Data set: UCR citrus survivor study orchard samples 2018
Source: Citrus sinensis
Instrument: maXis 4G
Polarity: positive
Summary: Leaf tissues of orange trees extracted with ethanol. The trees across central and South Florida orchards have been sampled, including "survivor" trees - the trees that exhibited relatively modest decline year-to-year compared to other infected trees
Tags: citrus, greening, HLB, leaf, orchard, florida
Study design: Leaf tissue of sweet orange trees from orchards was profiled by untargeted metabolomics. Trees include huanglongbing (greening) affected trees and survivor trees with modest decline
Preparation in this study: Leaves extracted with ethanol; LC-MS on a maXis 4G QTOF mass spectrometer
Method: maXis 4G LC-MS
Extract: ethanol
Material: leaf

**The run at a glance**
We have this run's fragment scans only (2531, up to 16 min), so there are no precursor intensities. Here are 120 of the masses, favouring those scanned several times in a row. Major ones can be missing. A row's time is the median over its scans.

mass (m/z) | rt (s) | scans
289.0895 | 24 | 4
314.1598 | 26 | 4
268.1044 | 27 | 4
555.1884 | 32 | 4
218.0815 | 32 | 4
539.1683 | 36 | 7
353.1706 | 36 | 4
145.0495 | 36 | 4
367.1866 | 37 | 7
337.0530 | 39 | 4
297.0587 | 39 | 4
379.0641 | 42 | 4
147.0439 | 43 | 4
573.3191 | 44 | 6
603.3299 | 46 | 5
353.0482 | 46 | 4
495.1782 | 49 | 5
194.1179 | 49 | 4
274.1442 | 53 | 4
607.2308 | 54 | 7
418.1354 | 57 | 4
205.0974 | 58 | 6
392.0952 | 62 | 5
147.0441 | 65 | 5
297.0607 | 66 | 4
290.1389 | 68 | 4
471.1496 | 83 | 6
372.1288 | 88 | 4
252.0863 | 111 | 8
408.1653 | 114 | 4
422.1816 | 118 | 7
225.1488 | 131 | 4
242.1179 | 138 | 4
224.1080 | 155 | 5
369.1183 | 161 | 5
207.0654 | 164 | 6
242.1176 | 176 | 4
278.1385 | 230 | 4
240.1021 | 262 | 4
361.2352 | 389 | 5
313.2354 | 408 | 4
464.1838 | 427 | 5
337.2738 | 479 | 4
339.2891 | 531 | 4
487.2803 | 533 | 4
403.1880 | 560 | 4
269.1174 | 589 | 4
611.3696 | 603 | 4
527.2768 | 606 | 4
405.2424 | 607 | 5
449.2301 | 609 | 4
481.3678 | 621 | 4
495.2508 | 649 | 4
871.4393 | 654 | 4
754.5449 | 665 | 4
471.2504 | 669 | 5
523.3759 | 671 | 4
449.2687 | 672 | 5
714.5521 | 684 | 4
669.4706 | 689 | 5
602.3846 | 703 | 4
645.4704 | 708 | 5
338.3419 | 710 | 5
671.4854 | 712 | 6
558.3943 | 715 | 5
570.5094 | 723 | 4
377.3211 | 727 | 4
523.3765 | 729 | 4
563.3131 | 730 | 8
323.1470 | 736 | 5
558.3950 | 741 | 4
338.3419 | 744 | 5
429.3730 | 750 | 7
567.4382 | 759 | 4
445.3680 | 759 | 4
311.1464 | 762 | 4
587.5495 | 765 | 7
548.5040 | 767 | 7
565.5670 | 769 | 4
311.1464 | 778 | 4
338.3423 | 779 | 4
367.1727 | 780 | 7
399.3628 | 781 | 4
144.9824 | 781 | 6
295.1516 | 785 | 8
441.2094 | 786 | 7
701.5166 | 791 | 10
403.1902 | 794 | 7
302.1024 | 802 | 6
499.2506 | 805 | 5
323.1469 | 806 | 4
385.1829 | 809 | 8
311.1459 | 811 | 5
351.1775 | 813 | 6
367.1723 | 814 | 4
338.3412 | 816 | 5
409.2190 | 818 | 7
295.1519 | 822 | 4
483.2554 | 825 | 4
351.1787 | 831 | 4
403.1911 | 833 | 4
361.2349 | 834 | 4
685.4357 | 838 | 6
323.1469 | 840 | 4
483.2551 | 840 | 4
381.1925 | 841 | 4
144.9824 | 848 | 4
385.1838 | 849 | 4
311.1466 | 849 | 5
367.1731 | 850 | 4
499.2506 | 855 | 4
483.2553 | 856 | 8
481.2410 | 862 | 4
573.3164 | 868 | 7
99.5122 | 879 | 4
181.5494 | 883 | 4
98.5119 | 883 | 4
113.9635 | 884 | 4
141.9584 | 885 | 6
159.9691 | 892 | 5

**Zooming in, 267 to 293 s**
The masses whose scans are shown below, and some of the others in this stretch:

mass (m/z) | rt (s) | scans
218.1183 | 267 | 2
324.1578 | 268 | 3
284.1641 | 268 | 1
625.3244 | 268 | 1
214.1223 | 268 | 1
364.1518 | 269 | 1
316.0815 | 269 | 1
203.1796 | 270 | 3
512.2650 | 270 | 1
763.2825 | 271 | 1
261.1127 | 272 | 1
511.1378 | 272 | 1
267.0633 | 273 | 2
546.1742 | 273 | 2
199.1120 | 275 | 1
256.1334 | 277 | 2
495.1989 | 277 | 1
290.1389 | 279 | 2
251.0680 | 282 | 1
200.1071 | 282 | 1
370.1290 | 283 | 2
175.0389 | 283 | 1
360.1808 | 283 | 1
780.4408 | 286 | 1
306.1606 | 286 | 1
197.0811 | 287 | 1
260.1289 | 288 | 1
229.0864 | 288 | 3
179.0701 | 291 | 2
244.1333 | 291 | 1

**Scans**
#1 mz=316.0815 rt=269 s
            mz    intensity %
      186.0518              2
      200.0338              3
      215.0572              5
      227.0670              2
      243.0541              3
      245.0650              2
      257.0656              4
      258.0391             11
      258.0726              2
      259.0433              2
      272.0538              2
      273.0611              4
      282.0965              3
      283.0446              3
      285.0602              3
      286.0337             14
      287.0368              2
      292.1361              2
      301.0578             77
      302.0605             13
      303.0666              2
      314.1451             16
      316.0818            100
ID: Likely formula C16H13NO6 ([M+H]+, ion C16H14NO6+). (p = 0.87).
Assigned peaks: m/z 200.0338 C11H6NO3+; m/z 258.0391 C13H8NO5+ (loss of C3H6O); m/z 286.0337 C14H8NO6+ (loss of C2H6); m/z 301.0578 C15H11NO6+•; m/z 316.0818 precursor

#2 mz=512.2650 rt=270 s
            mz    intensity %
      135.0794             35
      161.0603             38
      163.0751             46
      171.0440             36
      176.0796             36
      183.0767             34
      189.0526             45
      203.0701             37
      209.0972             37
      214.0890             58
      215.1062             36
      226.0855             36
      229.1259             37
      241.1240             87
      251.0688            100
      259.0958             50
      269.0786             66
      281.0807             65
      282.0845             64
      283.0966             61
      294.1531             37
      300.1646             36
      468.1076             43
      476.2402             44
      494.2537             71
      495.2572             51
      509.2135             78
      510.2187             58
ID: Mass differences fit H2O to 494.2537. No confident formula. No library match.

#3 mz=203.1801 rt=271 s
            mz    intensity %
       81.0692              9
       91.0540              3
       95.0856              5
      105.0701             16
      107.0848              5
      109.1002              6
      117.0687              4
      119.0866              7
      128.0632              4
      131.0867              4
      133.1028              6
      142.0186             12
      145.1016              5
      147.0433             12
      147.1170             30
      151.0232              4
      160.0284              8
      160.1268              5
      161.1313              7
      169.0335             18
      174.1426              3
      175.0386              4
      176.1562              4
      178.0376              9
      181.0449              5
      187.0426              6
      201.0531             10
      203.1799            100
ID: Composition C15H23+; not identified further.

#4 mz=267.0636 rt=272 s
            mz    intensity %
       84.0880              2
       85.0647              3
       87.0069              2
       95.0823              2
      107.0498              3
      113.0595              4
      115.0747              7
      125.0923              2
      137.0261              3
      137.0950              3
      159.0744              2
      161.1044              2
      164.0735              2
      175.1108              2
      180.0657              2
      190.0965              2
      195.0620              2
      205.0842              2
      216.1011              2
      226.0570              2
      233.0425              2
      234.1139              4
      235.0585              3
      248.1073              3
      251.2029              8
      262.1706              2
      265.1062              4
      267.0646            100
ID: Composition C14H12NaO4+; not identified further. This ion alone may not settle the call.

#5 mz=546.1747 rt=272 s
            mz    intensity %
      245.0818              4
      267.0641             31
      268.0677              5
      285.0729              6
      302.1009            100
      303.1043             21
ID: Tentative formulas, best first: C28H29NNaO9+, score 0.09. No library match.

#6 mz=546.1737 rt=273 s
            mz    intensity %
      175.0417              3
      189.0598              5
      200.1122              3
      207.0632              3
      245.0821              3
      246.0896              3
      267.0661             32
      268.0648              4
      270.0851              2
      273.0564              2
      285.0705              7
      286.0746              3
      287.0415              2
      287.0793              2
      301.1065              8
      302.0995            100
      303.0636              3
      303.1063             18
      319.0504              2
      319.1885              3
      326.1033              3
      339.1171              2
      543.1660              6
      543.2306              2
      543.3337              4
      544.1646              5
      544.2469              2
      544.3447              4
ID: Tentative formulas, best first: C28H29NNaO9+, score 0.17. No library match.

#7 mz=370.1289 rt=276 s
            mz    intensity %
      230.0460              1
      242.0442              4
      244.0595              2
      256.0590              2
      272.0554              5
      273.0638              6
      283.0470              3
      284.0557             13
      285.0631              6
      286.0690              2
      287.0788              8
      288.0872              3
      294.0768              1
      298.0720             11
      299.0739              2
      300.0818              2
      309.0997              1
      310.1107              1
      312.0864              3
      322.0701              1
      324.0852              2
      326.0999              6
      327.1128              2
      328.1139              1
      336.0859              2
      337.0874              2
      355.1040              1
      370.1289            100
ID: Tentative composition C20H20NO6+. This scan alone may not settle the call. (p = 0.81).
Assigned peaks: m/z 230.0460 C12H8NO4+; m/z 242.0442 C13H8NO4+; m/z 244.0595 C13H10NO4+; m/z 256.0590 C14H10NO4+; m/z 272.0554 C14H10NO5+ (loss of C6H10O); m/z 273.0638 C14H11NO5+•; m/z 283.0470 C15H9NO5+•; m/z 284.0557 C15H10NO5+ (loss of C5H10O); m/z 285.0631 C15H11NO5+•; m/z 287.0788 C15H13NO5+•; m/z 288.0872 C15H14NO5+ (loss of C5H6O); m/z 294.0768 C17H12NO4+ (loss of C3H8O2); m/z 298.0720 C16H12NO5+ (loss of C4H8O); m/z 312.0864 C17H14NO5+ (loss of C3H6O); m/z 322.0701 C18H12NO5+; m/z 324.0852 C18H14NO5+ (loss of C2H6O); m/z 336.0859 C19H14NO5+; m/z 355.1040 C19H17NO6+•; m/z 370.1289 precursor

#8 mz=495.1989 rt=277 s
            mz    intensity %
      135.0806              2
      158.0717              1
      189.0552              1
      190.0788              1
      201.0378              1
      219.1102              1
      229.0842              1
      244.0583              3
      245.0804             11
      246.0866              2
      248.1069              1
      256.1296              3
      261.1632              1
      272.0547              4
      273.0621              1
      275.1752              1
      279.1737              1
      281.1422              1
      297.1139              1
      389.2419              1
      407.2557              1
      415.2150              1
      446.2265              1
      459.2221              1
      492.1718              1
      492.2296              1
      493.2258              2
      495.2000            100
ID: Tentative composition C26H32NaO8+. (p = 0.58).
Assigned peaks: m/z 135.0806 C9H11O+; m/z 189.0552 C11H9O3+; m/z 201.0378 C6H10NaO6+; m/z 229.0842 C12H14NaO3+; m/z 244.0583 C10H12O7+•; m/z 245.0804 C14H13O4+; m/z 261.1632 C20H21+; m/z 273.0621 C11H13O8+; m/z 297.1139 C18H17O4+; m/z 495.2000 precursor

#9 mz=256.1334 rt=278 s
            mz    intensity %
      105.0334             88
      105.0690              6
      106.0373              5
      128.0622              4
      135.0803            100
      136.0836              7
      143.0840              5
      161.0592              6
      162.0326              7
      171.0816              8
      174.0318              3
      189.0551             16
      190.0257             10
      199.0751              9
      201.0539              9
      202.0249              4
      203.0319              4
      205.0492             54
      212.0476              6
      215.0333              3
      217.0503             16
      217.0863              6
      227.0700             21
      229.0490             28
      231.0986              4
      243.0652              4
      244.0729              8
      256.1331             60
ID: Tentative composition C16H18NO2+. (p = 0.75).
Assigned peaks: m/z 105.0334 C7H5O+; m/z 105.0690 C8H9+; m/z 135.0803 C9H11O+; m/z 161.0592 C10H9O2+ (loss of C6H9N); m/z 199.0751 C13H11O2+ (loss of C3H7N); m/z 256.1331 precursor

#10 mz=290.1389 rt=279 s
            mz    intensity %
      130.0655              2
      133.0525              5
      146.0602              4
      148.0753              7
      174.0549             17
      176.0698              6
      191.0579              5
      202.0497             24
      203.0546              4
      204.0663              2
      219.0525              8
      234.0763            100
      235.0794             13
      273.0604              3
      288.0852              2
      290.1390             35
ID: Likely formula C16H19NO4 ([M+H]+, ion C16H20NO4+). (p = 0.88). Likely class: Quinolines and derivatives.
Assigned peaks: m/z 148.0753 C9H10NO+; m/z 174.0549 C10H8NO2+; m/z 176.0698 C10H10NO2+; m/z 202.0497 C11H8NO3+ (loss of C5H12O); m/z 234.0763 C12H12NO4+ (loss of C4H8); m/z 290.1390 precursor

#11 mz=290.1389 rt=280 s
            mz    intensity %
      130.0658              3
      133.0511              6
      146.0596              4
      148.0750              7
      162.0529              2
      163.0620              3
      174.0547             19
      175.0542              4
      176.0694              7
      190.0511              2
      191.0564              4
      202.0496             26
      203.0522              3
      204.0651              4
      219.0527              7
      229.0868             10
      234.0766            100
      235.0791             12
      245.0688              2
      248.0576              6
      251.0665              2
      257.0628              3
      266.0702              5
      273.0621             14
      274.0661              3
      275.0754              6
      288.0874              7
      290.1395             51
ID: Likely formula C16H19NO4 ([M+H]+, ion C16H20NO4+). (p = 0.88). Likely class: Quinolines and derivatives.
Assigned peaks: m/z 146.0596 C9H8NO+; m/z 148.0750 C9H10NO+; m/z 174.0547 C10H8NO2+; m/z 176.0694 C10H10NO2+; m/z 202.0496 C11H8NO3+ (loss of C5H12O); m/z 229.0868 C14H13O3+ (loss of C2H7NO); m/z 234.0766 C12H12NO4+ (loss of C4H8); m/z 290.1395 precursor

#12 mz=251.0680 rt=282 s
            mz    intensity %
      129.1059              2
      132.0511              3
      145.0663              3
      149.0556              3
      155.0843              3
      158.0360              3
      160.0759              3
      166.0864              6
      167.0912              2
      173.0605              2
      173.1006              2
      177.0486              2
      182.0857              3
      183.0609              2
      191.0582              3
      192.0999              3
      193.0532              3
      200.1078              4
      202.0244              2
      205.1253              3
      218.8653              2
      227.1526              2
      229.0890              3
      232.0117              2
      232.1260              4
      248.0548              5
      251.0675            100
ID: Composition C14H12NaO3+; not identified further. This ion alone may not settle the call.

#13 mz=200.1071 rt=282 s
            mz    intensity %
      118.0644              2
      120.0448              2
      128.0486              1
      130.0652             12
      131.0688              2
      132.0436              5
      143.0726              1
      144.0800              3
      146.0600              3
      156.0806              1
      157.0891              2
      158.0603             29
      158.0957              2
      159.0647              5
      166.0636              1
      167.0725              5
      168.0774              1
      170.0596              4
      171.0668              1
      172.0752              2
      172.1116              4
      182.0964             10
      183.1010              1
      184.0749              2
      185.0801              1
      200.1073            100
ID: Composition C13H14NO+; not identified further. (p = 1.00).
Assigned peaks: m/z 118.0644 C8H8N+ (loss of C5H6O); m/z 120.0448 C7H6NO+ (loss of C6H8); m/z 130.0652 C9H8N+ (loss of C4H6O); m/z 132.0436 C8H6NO+ (loss of C5H8); m/z 144.0800 C10H10N+ (loss of C3H4O); m/z 146.0600 C9H8NO+ (loss of C4H6); m/z 158.0603 C10H8NO+ (loss of C3H6); m/z 158.0957 C11H12N+ (loss of C2H2O); m/z 167.0725 C12H9N+•; m/z 170.0596 C11H8NO+ (loss of C2H6); m/z 172.0752 C11H10NO+ (loss of C2H4); m/z 172.1116 C12H14N+ (loss of CO); m/z 182.0964 C13H12N+ (loss of H2O); m/z 184.0749 C12H10NO+ (loss of CH4); m/z 200.1073 precursor

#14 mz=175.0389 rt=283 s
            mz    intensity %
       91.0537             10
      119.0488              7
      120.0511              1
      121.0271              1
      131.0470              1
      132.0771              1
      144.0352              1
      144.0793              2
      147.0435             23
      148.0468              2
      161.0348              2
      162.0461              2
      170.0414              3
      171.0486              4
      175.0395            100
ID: Likely formula C10H6O3 ([M+H]+, ion C10H7O3+). This scan alone may not settle the call. (p = 0.72).
Assigned peaks: m/z 91.0537 C7H7+ (loss of C3O3); m/z 119.0488 C8H7O+ (loss of C2O2); m/z 147.0435 C9H7O2+ (loss of CO); m/z 175.0395 precursor
Chance of each structure for C10H6O3 [M+H]+: 4-oxochromene-6-carbaldehyde, O=Cc1ccc2occc(=O)c2c1: 0.15; 4-oxochromene-8-carbaldehyde, O=Cc1cccc2c(=O)ccoc12: 0.05; 4-oxochromene-7-carbaldehyde, O=Cc1ccc2c(=O)ccoc2c1: 0.03; something else: 0.77

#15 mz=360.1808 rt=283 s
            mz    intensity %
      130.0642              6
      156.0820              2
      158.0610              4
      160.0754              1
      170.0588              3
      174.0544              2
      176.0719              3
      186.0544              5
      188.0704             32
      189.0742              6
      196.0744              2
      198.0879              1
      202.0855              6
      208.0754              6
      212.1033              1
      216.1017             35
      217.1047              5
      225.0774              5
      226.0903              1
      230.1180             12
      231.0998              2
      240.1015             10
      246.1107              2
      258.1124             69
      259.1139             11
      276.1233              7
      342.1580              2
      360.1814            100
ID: Likely formula C20H25NO5 ([M+H]+, ion C20H26NO5+). (p = 0.94). Likely class: Quinolines and derivatives.
Assigned peaks: m/z 130.0642 C9H8N+; m/z 158.0610 C10H8NO+; m/z 186.0544 C11H8NO2+; m/z 188.0704 C11H10NO2+; m/z 202.0855 C12H12NO2+; m/z 216.1017 C13H14NO2+; m/z 230.1180 C14H16NO2+; m/z 240.1015 C15H14NO2+; m/z 258.1124 C15H16NO3+; m/z 276.1233 C15H18NO4+ (loss of C5H8O); m/z 360.1814 precursor

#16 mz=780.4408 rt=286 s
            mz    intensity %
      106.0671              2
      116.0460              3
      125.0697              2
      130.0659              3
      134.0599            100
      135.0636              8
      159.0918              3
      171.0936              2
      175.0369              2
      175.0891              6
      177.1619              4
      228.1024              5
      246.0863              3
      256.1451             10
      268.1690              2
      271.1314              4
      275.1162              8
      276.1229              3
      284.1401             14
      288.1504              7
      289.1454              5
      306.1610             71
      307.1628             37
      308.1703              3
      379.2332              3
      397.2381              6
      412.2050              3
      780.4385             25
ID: Composition C39H58N9O8+; not identified further. (p = 0.93). Likely class: Carboxylic acids and derivatives. This scan alone may not settle the call.
Assigned peaks: m/z 134.0599 C8H8NO+; m/z 228.1024 C14H14NO2+; m/z 256.1451 C15H18N3O+; m/z 284.1401 C16H18N3O2+; m/z 306.1610 C19H20N3O+; m/z 780.4385 precursor

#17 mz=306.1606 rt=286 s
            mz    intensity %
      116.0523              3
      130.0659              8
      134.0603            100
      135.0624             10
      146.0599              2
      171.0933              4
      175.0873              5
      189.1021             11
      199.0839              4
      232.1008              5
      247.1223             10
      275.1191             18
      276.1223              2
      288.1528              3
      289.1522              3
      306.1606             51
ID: Likely formula C19H19N3O ([M+H]+, ion C19H20N3O+). (p = 1.00).
Assigned peaks: m/z 130.0659 C9H8N+; m/z 134.0603 C8H8NO+; m/z 175.0873 C10H11N2O+; m/z 189.1021 C11H13N2O+; m/z 247.1223 C17H15N2+ (loss of C2H5NO); m/z 275.1191 C18H15N2O+ (loss of CH5N); m/z 306.1606 precursor

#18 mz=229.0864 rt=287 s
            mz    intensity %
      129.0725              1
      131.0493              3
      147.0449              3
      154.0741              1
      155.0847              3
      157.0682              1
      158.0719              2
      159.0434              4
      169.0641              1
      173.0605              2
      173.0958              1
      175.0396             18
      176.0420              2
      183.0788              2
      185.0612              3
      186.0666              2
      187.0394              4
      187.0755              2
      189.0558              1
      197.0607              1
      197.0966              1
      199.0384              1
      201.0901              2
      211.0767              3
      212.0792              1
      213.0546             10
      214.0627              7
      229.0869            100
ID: Likely formula C14H12O3 ([M+H]+, ion C14H13O3+). (p = 0.96).
Assigned peaks: m/z 131.0493 C9H7O+ (loss of C5H6O2); m/z 147.0449 C9H7O2+ (loss of C5H6O); m/z 155.0847 C12H11+ (loss of C2H2O3); m/z 159.0434 C10H7O2+ (loss of C4H6O); m/z 169.0641 C12H9O+ (loss of C2H4O2); m/z 173.0605 C11H9O2+ (loss of C3H4O); m/z 173.0958 C12H13O+ (loss of C2O2); m/z 175.0396 C10H7O3+ (loss of C4H6); m/z 186.0666 C12H10O2+•; m/z 187.0394 C11H7O3+ (loss of C3H6); m/z 187.0755 C12H11O2+ (loss of C2H2O); m/z 189.0558 C11H9O3+ (loss of C3H4); m/z 197.0607 C13H9O2+ (loss of CH4O); m/z 199.0384 C12H7O3+ (loss of C2H6); m/z 201.0901 C13H13O2+ (loss of CO); m/z 213.0546 C13H9O3+ (loss of CH4); m/z 214.0627 C13H10O3+•; m/z 229.0869 precursor
Chance of each structure for C14H12O3 [M+H]+: Seselin, CC1(C)C=Cc2c(ccc3ccc(=O)oc23)O1: 0.19; Xanthyletin, CC1(C)C=Cc2cc3ccc(=O)oc3cc2O1: 0.11; something else: 0.70

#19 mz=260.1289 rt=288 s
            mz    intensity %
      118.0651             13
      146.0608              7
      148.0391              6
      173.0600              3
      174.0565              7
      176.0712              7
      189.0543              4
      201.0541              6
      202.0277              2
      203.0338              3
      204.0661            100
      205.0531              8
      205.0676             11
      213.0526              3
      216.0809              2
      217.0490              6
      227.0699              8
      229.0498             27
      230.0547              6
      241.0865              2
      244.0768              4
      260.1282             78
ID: Likely formula C15H17NO3 ([M+H]+, ion C15H18NO3+). (p = 0.97). Likely class: Quinolines and derivatives.
Assigned peaks: m/z 118.0651 C8H8N+; m/z 146.0608 C9H8NO+; m/z 148.0391 C8H6NO2+; m/z 176.0712 C10H10NO2+ (loss of C5H8O); m/z 189.0543 C11H9O3+ (loss of C4H9N); m/z 201.0541 C12H9O3+ (loss of C3H9N); m/z 204.0661 C11H10NO3+ (loss of C4H8); m/z 260.1282 precursor

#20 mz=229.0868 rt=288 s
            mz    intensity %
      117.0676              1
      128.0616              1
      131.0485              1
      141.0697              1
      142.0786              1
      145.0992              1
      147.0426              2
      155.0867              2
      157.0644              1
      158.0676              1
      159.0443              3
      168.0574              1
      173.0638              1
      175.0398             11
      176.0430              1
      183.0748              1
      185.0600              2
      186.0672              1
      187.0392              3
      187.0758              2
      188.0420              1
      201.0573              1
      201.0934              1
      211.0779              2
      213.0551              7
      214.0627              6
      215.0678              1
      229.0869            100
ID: Likely formula C14H12O3 ([M+H]+, ion C14H13O3+). (p = 0.96).
Assigned peaks: m/z 131.0485 C9H7O+ (loss of C5H6O2); m/z 141.0697 C11H9+ (loss of C3H4O3); m/z 157.0644 C11H9O+ (loss of C3H4O2); m/z 159.0443 C10H7O2+ (loss of C4H6O); m/z 175.0398 C10H7O3+ (loss of C4H6); m/z 185.0600 C12H9O2+ (loss of C2H4O); m/z 187.0392 C11H7O3+ (loss of C3H6); m/z 187.0758 C12H11O2+ (loss of C2H2O); m/z 213.0551 C13H9O3+ (loss of CH4); m/z 214.0627 C13H10O3+•; m/z 229.0869 precursor
Chance of each structure for C14H12O3 [M+H]+: Seselin, CC1(C)C=Cc2c(ccc3ccc(=O)oc23)O1: 0.19; Xanthyletin, CC1(C)C=Cc2cc3ccc(=O)oc3cc2O1: 0.11; something else: 0.70

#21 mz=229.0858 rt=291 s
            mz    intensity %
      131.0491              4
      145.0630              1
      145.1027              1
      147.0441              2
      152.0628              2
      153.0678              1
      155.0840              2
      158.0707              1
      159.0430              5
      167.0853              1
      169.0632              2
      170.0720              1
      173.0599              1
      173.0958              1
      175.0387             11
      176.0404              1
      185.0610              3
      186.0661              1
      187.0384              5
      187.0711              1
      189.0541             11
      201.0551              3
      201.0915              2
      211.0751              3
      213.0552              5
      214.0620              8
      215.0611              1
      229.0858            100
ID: Composition C14H13O3+; not identified further. (p = 1.00).
Assigned peaks: m/z 131.0491 C9H7O+ (loss of C5H6O2); m/z 147.0441 C9H7O2+ (loss of C5H6O); m/z 152.0628 C12H8+•; m/z 159.0430 C10H7O2+ (loss of C4H6O); m/z 167.0853 C13H11+ (loss of CH2O3); m/z 173.0599 C11H9O2+ (loss of C3H4O); m/z 173.0958 C12H13O+ (loss of C2O2); m/z 175.0387 C10H7O3+ (loss of C4H6); m/z 187.0384 C11H7O3+ (loss of C3H6); m/z 189.0541 C11H9O3+ (loss of C3H4); m/z 201.0551 C12H9O3+ (loss of C2H4); m/z 201.0915 C13H13O2+ (loss of CO); m/z 211.0751 C14H11O2+ (loss of H2O); m/z 213.0552 C13H9O3+ (loss of CH4); m/z 214.0620 C13H10O3+•; m/z 229.0858 precursor

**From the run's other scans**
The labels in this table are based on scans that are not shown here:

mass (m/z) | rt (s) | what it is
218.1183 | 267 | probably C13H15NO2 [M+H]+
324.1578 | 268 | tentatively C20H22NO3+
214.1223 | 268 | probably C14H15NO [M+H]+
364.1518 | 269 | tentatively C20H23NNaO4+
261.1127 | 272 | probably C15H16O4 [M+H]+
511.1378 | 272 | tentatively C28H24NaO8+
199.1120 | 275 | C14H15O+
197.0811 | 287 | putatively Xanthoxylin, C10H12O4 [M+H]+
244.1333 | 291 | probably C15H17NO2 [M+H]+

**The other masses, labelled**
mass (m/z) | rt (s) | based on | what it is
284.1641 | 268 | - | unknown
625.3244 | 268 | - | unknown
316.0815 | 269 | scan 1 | probably C16H13NO6 [M+H]+
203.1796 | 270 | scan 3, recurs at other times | probably C15H23+ (perhaps background, or a peak's tail)
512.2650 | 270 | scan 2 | unknown
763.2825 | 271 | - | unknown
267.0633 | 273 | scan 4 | probably C14H12NaO4+
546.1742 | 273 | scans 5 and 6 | unknown
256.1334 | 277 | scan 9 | tentatively C16H18NO2+
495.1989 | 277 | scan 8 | tentatively C26H32NaO8+
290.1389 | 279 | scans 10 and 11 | probably C16H19NO4 [M+H]+
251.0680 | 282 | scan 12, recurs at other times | probably C14H12NaO3+ (perhaps background, or a peak's tail)
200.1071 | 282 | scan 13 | C13H14NO+
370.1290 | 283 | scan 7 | tentatively C20H20NO6+
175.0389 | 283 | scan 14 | probably C10H6O3 [M+H]+
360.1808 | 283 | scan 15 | probably C20H25NO5 [M+H]+
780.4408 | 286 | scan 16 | probably C39H58N9O8+
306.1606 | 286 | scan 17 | probably C19H19N3O [M+H]+
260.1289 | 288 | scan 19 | probably C15H17NO3 [M+H]+
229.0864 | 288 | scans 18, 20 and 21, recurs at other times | probably C14H12O3 [M+H]+ (perhaps background, or a peak's tail)
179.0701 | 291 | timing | probably [M+H-H2O]+ of the molecule that gives 197.0811 (putatively Xanthoxylin)

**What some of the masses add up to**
- At 287 s, 2 masses probably come from one molecule, putatively Xanthoxylin (C10H12O4): 197.0811 [M+H]+ and 179.0701 [M+H-H2O]+.